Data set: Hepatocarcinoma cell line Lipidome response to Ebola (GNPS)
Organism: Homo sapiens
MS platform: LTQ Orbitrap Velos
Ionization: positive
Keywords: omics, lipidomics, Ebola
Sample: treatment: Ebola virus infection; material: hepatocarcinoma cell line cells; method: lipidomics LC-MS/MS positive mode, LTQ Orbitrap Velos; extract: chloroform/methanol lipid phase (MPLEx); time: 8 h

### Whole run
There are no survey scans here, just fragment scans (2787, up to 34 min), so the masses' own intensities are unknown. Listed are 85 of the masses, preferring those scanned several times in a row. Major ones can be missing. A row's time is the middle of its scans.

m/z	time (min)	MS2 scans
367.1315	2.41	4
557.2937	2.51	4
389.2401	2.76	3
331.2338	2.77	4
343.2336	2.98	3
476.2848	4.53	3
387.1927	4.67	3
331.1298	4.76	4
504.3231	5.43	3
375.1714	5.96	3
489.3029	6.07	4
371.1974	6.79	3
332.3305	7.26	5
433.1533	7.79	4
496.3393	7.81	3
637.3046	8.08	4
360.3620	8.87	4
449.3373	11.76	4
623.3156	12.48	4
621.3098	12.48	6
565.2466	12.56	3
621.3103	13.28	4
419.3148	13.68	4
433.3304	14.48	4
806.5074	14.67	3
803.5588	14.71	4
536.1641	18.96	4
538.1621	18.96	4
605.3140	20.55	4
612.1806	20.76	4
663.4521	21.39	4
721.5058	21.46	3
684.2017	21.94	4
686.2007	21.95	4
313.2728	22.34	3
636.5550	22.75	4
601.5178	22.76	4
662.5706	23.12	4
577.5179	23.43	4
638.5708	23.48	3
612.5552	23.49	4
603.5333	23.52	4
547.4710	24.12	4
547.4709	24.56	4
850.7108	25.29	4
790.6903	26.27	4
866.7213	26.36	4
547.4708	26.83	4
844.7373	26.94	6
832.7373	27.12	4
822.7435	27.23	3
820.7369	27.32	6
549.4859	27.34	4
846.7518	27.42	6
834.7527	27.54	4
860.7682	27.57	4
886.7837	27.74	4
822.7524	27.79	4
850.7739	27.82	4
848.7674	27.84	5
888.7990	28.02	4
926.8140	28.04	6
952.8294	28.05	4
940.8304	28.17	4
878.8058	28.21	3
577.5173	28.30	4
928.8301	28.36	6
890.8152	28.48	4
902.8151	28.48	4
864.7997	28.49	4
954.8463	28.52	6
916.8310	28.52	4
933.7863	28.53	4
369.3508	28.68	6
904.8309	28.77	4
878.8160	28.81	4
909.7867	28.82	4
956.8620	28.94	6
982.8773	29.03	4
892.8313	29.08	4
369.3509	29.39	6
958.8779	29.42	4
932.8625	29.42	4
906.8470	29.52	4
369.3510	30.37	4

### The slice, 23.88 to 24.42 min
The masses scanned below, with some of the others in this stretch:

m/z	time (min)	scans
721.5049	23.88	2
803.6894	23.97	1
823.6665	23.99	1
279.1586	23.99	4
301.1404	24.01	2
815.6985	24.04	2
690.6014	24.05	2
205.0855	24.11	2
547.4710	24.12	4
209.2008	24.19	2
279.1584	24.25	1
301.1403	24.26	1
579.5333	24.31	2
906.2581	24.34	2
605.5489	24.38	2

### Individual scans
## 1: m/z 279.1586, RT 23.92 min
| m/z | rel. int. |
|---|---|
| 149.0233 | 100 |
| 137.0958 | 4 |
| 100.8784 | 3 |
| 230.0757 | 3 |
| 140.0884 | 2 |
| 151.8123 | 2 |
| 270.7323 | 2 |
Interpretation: Ion C16H23O4+, likely [M+H]+ of C16H22O4; structure open. Confidence 0.96.
Structure candidates for C16H22O4 [M+H]+, most likely first:
  0.46 Dibutyl phthalate, CCCCOC(=O)c1ccccc1C(=O)OCCCC
  0.07 Diisobutyl phthalate, CC(C)COC(=O)c1ccccc1C(=O)OCC(C)C
  0.05 MEHP, CCCCC(CC)COC(=O)c1ccccc1C(=O)O
  0.05 Octyl hydrogen phthalate, CCCCCCCCOC(=O)c1ccccc1C(=O)O
  0.37 not listed

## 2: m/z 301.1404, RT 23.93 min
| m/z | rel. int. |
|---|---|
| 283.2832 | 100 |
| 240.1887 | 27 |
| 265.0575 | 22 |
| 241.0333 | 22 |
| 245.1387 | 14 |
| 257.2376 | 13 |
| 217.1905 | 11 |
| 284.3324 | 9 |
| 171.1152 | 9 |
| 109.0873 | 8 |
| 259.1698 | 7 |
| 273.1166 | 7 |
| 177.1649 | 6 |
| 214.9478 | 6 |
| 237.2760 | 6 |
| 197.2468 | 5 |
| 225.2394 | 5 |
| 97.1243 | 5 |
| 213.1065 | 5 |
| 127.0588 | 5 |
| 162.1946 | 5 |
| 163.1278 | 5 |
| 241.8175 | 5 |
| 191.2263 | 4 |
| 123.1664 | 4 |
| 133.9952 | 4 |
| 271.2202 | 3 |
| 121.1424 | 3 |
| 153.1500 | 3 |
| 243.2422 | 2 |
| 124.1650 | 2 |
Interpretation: Ion formula probably C16H22NaO4+. This scan alone may not settle the call. Some main peaks are unassigned, so the spectrum may be mixed.

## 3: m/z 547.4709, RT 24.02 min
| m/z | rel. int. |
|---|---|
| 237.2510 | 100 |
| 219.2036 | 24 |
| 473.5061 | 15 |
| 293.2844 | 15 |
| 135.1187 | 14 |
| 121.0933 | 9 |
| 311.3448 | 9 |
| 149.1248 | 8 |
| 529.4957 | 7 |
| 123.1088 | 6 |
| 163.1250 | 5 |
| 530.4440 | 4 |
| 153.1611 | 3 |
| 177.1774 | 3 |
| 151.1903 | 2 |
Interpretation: Ion formula probably C35H63O4+. This scan alone may not settle the call. Some main peaks are unassigned, so the spectrum may be mixed.

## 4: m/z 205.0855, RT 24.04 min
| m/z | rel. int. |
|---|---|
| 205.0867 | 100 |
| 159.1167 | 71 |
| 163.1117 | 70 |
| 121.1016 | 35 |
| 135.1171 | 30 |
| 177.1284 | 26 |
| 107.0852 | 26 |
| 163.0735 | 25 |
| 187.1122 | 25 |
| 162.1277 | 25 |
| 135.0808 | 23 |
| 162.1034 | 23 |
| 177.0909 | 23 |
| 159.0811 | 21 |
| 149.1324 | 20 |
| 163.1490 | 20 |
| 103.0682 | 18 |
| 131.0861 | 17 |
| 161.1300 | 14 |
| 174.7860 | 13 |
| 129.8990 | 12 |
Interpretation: Precursor loses CO to 177.0909, CH2O2 to 159.0811, C2H2O3 to 131.0861. The ion is C12H13O3+. This scan alone may not settle the call.

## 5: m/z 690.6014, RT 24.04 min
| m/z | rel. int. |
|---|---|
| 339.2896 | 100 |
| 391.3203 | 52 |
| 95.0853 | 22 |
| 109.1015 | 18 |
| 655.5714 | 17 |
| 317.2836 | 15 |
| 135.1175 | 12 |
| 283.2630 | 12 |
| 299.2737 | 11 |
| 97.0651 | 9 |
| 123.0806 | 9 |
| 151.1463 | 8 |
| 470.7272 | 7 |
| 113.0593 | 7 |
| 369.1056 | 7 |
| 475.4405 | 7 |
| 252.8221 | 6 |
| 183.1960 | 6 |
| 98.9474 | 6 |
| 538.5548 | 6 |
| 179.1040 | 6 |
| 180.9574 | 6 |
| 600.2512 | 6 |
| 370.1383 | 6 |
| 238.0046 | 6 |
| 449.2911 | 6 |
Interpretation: Fragment formulas: 391.3203 C25H43O3+, 339.2896 C21H39O3+. Ion C43H80NO5+, likely [M+NH4]+ of C43H76O5; structure open. Confidence 0.99. Likely class: Glycerolipids.

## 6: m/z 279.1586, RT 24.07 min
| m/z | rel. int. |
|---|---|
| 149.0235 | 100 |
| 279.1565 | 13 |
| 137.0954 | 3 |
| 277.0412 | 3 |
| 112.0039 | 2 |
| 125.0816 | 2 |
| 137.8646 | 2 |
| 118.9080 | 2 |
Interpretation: Ion C16H23O4+, likely [M+H]+ of C16H22O4; structure open. Confidence 0.96. Likely class: Benzene and substituted derivatives.
Structure candidates for C16H22O4 [M+H]+, most likely first:
  0.46 Dibutyl phthalate, CCCCOC(=O)c1ccccc1C(=O)OCCCC
  0.08 Diisobutyl phthalate, CC(C)COC(=O)c1ccccc1C(=O)OCC(C)C
  0.06 Octyl hydrogen phthalate, CCCCCCCCOC(=O)c1ccccc1C(=O)O
  0.40 not listed

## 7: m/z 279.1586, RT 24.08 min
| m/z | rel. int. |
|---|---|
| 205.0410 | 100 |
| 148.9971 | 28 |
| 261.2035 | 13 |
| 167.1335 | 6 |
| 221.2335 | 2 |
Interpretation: The ion is C16H23O4+. This scan alone may not settle the call. Some main peaks are unassigned, so the spectrum may be mixed.

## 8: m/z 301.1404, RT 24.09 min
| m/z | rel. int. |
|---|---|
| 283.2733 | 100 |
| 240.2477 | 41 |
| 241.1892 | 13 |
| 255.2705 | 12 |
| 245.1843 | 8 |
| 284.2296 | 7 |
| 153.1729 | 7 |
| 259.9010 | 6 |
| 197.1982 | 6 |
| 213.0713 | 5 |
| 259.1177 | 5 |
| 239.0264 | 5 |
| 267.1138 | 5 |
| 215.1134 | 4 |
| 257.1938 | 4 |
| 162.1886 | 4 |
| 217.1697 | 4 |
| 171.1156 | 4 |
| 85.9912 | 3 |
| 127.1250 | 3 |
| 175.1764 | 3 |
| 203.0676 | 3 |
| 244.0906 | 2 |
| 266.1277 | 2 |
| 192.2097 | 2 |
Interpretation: Ion formula probably C16H22NaO4+. This scan alone may not settle the call. Some main peaks are unassigned, so the spectrum may be mixed.

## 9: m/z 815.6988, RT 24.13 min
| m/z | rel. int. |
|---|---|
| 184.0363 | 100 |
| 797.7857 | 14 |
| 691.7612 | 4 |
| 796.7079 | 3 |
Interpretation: Ion formula probably C47H96N2O6P+. Confidence 0.90.

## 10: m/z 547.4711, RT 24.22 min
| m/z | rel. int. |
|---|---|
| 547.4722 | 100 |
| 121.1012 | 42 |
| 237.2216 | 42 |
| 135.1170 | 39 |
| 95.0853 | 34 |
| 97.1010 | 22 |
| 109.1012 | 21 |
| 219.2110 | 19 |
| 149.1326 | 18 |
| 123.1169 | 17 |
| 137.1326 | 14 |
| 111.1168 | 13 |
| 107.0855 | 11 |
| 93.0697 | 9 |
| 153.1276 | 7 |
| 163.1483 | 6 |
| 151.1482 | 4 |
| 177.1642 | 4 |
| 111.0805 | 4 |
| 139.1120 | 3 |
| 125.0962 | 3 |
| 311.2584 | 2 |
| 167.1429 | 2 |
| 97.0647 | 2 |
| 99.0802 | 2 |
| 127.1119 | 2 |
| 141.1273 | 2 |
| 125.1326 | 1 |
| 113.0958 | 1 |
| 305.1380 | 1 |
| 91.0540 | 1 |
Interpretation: Peaks explained: 237.2216 C16H29O+, 135.1170 C10H15+, 121.1012 C9H13+, 95.0853 C7H11+. Ion C35H63O4+, likely [M+H-H2O]+ of C35H64O5; structure open. Confidence 0.92. Likely class: Glycerolipids.

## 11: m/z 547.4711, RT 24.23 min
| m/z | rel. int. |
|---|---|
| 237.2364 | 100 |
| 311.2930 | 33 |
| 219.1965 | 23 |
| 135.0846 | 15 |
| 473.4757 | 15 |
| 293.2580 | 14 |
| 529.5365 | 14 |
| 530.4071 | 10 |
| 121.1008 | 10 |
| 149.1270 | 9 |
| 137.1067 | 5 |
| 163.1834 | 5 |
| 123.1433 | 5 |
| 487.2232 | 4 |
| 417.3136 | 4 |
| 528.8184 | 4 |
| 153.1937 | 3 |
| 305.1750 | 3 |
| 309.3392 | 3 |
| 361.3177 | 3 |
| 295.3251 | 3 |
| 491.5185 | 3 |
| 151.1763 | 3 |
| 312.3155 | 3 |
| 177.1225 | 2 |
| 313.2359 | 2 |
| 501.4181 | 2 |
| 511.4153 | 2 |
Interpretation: Peaks explained: 219.1965 C12H27O3+, 121.1008 C9H13+. Ion formula probably C35H63O4+.

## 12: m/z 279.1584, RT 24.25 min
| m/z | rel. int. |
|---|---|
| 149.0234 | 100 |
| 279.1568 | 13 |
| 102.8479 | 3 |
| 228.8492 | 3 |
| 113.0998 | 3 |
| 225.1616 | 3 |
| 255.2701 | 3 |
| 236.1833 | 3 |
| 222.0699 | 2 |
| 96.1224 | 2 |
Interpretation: Ion C16H23O4+, likely [M+H]+ of C16H22O4; structure open. Confidence 0.95.
Structure candidates for C16H22O4 [M+H]+, most likely first:
  0.29 Diisobutyl phthalate, CC(C)COC(=O)c1ccccc1C(=O)OCC(C)C
  0.09 Dibutyl phthalate, CCCCOC(=O)c1ccccc1C(=O)OCCCC
  0.07 Octyl hydrogen phthalate, CCCCCCCCOC(=O)c1ccccc1C(=O)O
  0.03 2-Methyl butyl propyl phthalate, CCCOC(=O)c1ccccc1C(=O)OCC(C)CC
  0.52 not listed

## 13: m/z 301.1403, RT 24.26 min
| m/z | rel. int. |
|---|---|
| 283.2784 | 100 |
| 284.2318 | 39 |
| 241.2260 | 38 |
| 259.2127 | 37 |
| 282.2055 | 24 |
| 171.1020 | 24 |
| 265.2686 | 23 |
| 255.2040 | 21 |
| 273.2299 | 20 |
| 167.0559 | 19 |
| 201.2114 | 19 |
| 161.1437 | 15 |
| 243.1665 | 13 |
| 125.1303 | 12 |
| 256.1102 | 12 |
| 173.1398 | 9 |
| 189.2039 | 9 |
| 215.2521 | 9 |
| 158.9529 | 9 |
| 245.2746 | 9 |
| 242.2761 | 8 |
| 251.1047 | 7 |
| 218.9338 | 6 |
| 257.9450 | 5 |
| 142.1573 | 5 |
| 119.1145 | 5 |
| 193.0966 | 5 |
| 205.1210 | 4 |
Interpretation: The ion is C16H22NaO4+. Another ion of the same compound would help confirm this. Some main peaks are unassigned, so the spectrum may be mixed.

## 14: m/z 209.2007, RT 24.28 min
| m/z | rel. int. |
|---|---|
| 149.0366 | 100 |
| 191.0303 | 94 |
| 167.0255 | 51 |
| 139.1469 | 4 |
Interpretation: The ion is C13H25N2+. This scan alone may not settle the call. Some main peaks are unassigned, so the spectrum may be mixed.

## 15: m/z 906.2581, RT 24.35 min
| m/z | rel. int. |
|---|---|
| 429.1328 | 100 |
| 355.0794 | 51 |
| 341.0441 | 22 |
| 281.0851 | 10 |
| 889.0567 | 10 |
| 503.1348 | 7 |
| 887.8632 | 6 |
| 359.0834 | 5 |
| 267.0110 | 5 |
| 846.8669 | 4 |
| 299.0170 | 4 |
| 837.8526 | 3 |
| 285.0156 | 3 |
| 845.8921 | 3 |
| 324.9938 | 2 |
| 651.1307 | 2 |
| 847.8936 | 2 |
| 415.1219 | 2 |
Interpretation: Likely siloxane background ion. This scan alone may not settle the call. Confidence 0.93.

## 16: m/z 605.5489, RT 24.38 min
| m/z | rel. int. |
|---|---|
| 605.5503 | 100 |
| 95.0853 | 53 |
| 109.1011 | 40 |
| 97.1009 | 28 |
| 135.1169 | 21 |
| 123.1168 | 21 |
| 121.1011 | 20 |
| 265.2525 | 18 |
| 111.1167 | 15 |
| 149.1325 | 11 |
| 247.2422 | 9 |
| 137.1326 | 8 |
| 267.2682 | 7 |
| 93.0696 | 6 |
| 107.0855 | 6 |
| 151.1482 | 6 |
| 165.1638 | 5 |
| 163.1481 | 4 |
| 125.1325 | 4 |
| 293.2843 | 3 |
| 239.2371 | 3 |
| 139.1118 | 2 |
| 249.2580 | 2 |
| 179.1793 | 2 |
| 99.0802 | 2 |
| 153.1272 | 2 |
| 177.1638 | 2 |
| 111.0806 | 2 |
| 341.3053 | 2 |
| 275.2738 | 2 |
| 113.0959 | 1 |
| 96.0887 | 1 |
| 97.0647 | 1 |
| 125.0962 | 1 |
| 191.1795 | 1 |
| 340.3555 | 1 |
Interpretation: Assigned ions: 109.1011 C8H13+, 97.1009 C7H13+, 95.0853 C7H11+. Ion C39H73O4+, likely [M+H-H2O]+ of C39H74O5; structure open. Confidence 0.95. Likely class: Glycerolipids.

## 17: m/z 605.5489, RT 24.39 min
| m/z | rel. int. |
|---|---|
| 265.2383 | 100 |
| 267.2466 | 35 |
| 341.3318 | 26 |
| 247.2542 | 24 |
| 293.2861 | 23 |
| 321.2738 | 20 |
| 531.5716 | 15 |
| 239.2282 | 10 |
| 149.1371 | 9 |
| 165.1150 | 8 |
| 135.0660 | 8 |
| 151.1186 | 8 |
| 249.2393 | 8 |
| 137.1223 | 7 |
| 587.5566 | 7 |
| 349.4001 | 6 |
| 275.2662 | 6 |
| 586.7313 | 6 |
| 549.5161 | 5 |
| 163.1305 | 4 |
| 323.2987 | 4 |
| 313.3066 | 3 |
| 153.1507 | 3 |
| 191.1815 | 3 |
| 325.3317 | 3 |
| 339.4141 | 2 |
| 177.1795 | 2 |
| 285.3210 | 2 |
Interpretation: Ion formula probably C39H73O4+.

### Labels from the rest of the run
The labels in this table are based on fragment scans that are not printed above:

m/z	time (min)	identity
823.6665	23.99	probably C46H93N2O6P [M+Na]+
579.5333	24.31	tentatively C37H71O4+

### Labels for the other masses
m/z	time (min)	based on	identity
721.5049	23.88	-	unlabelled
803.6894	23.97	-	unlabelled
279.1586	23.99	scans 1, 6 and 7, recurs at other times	probably C16H22O4 [M+H]+ (perhaps background, or a peak's tail)
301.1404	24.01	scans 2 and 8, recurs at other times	tentatively C16H22NaO4+ (the spectrum may be mixed) (perhaps background, or a peak's tail)
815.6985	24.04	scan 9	tentatively C47H96N2O6P+
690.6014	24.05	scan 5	probably C43H76O5 [M+NH4]+
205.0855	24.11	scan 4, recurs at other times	probably C12H13O3+ (perhaps background, or a peak's tail)
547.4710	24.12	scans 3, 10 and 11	probably C35H64O5 [M+H-H2O]+
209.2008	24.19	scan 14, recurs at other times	probably C13H25N2+ (the spectrum may be mixed) (perhaps background, or a peak's tail)
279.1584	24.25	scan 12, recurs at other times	probably C16H22O4 [M+H]+ (perhaps background, or a peak's tail)
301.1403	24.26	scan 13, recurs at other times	probably C16H22NaO4+ (the spectrum may be mixed) (perhaps background, or a peak's tail)
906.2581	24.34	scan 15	probably a siloxane background ion
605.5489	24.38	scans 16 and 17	probably C39H74O5 [M+H-H2O]+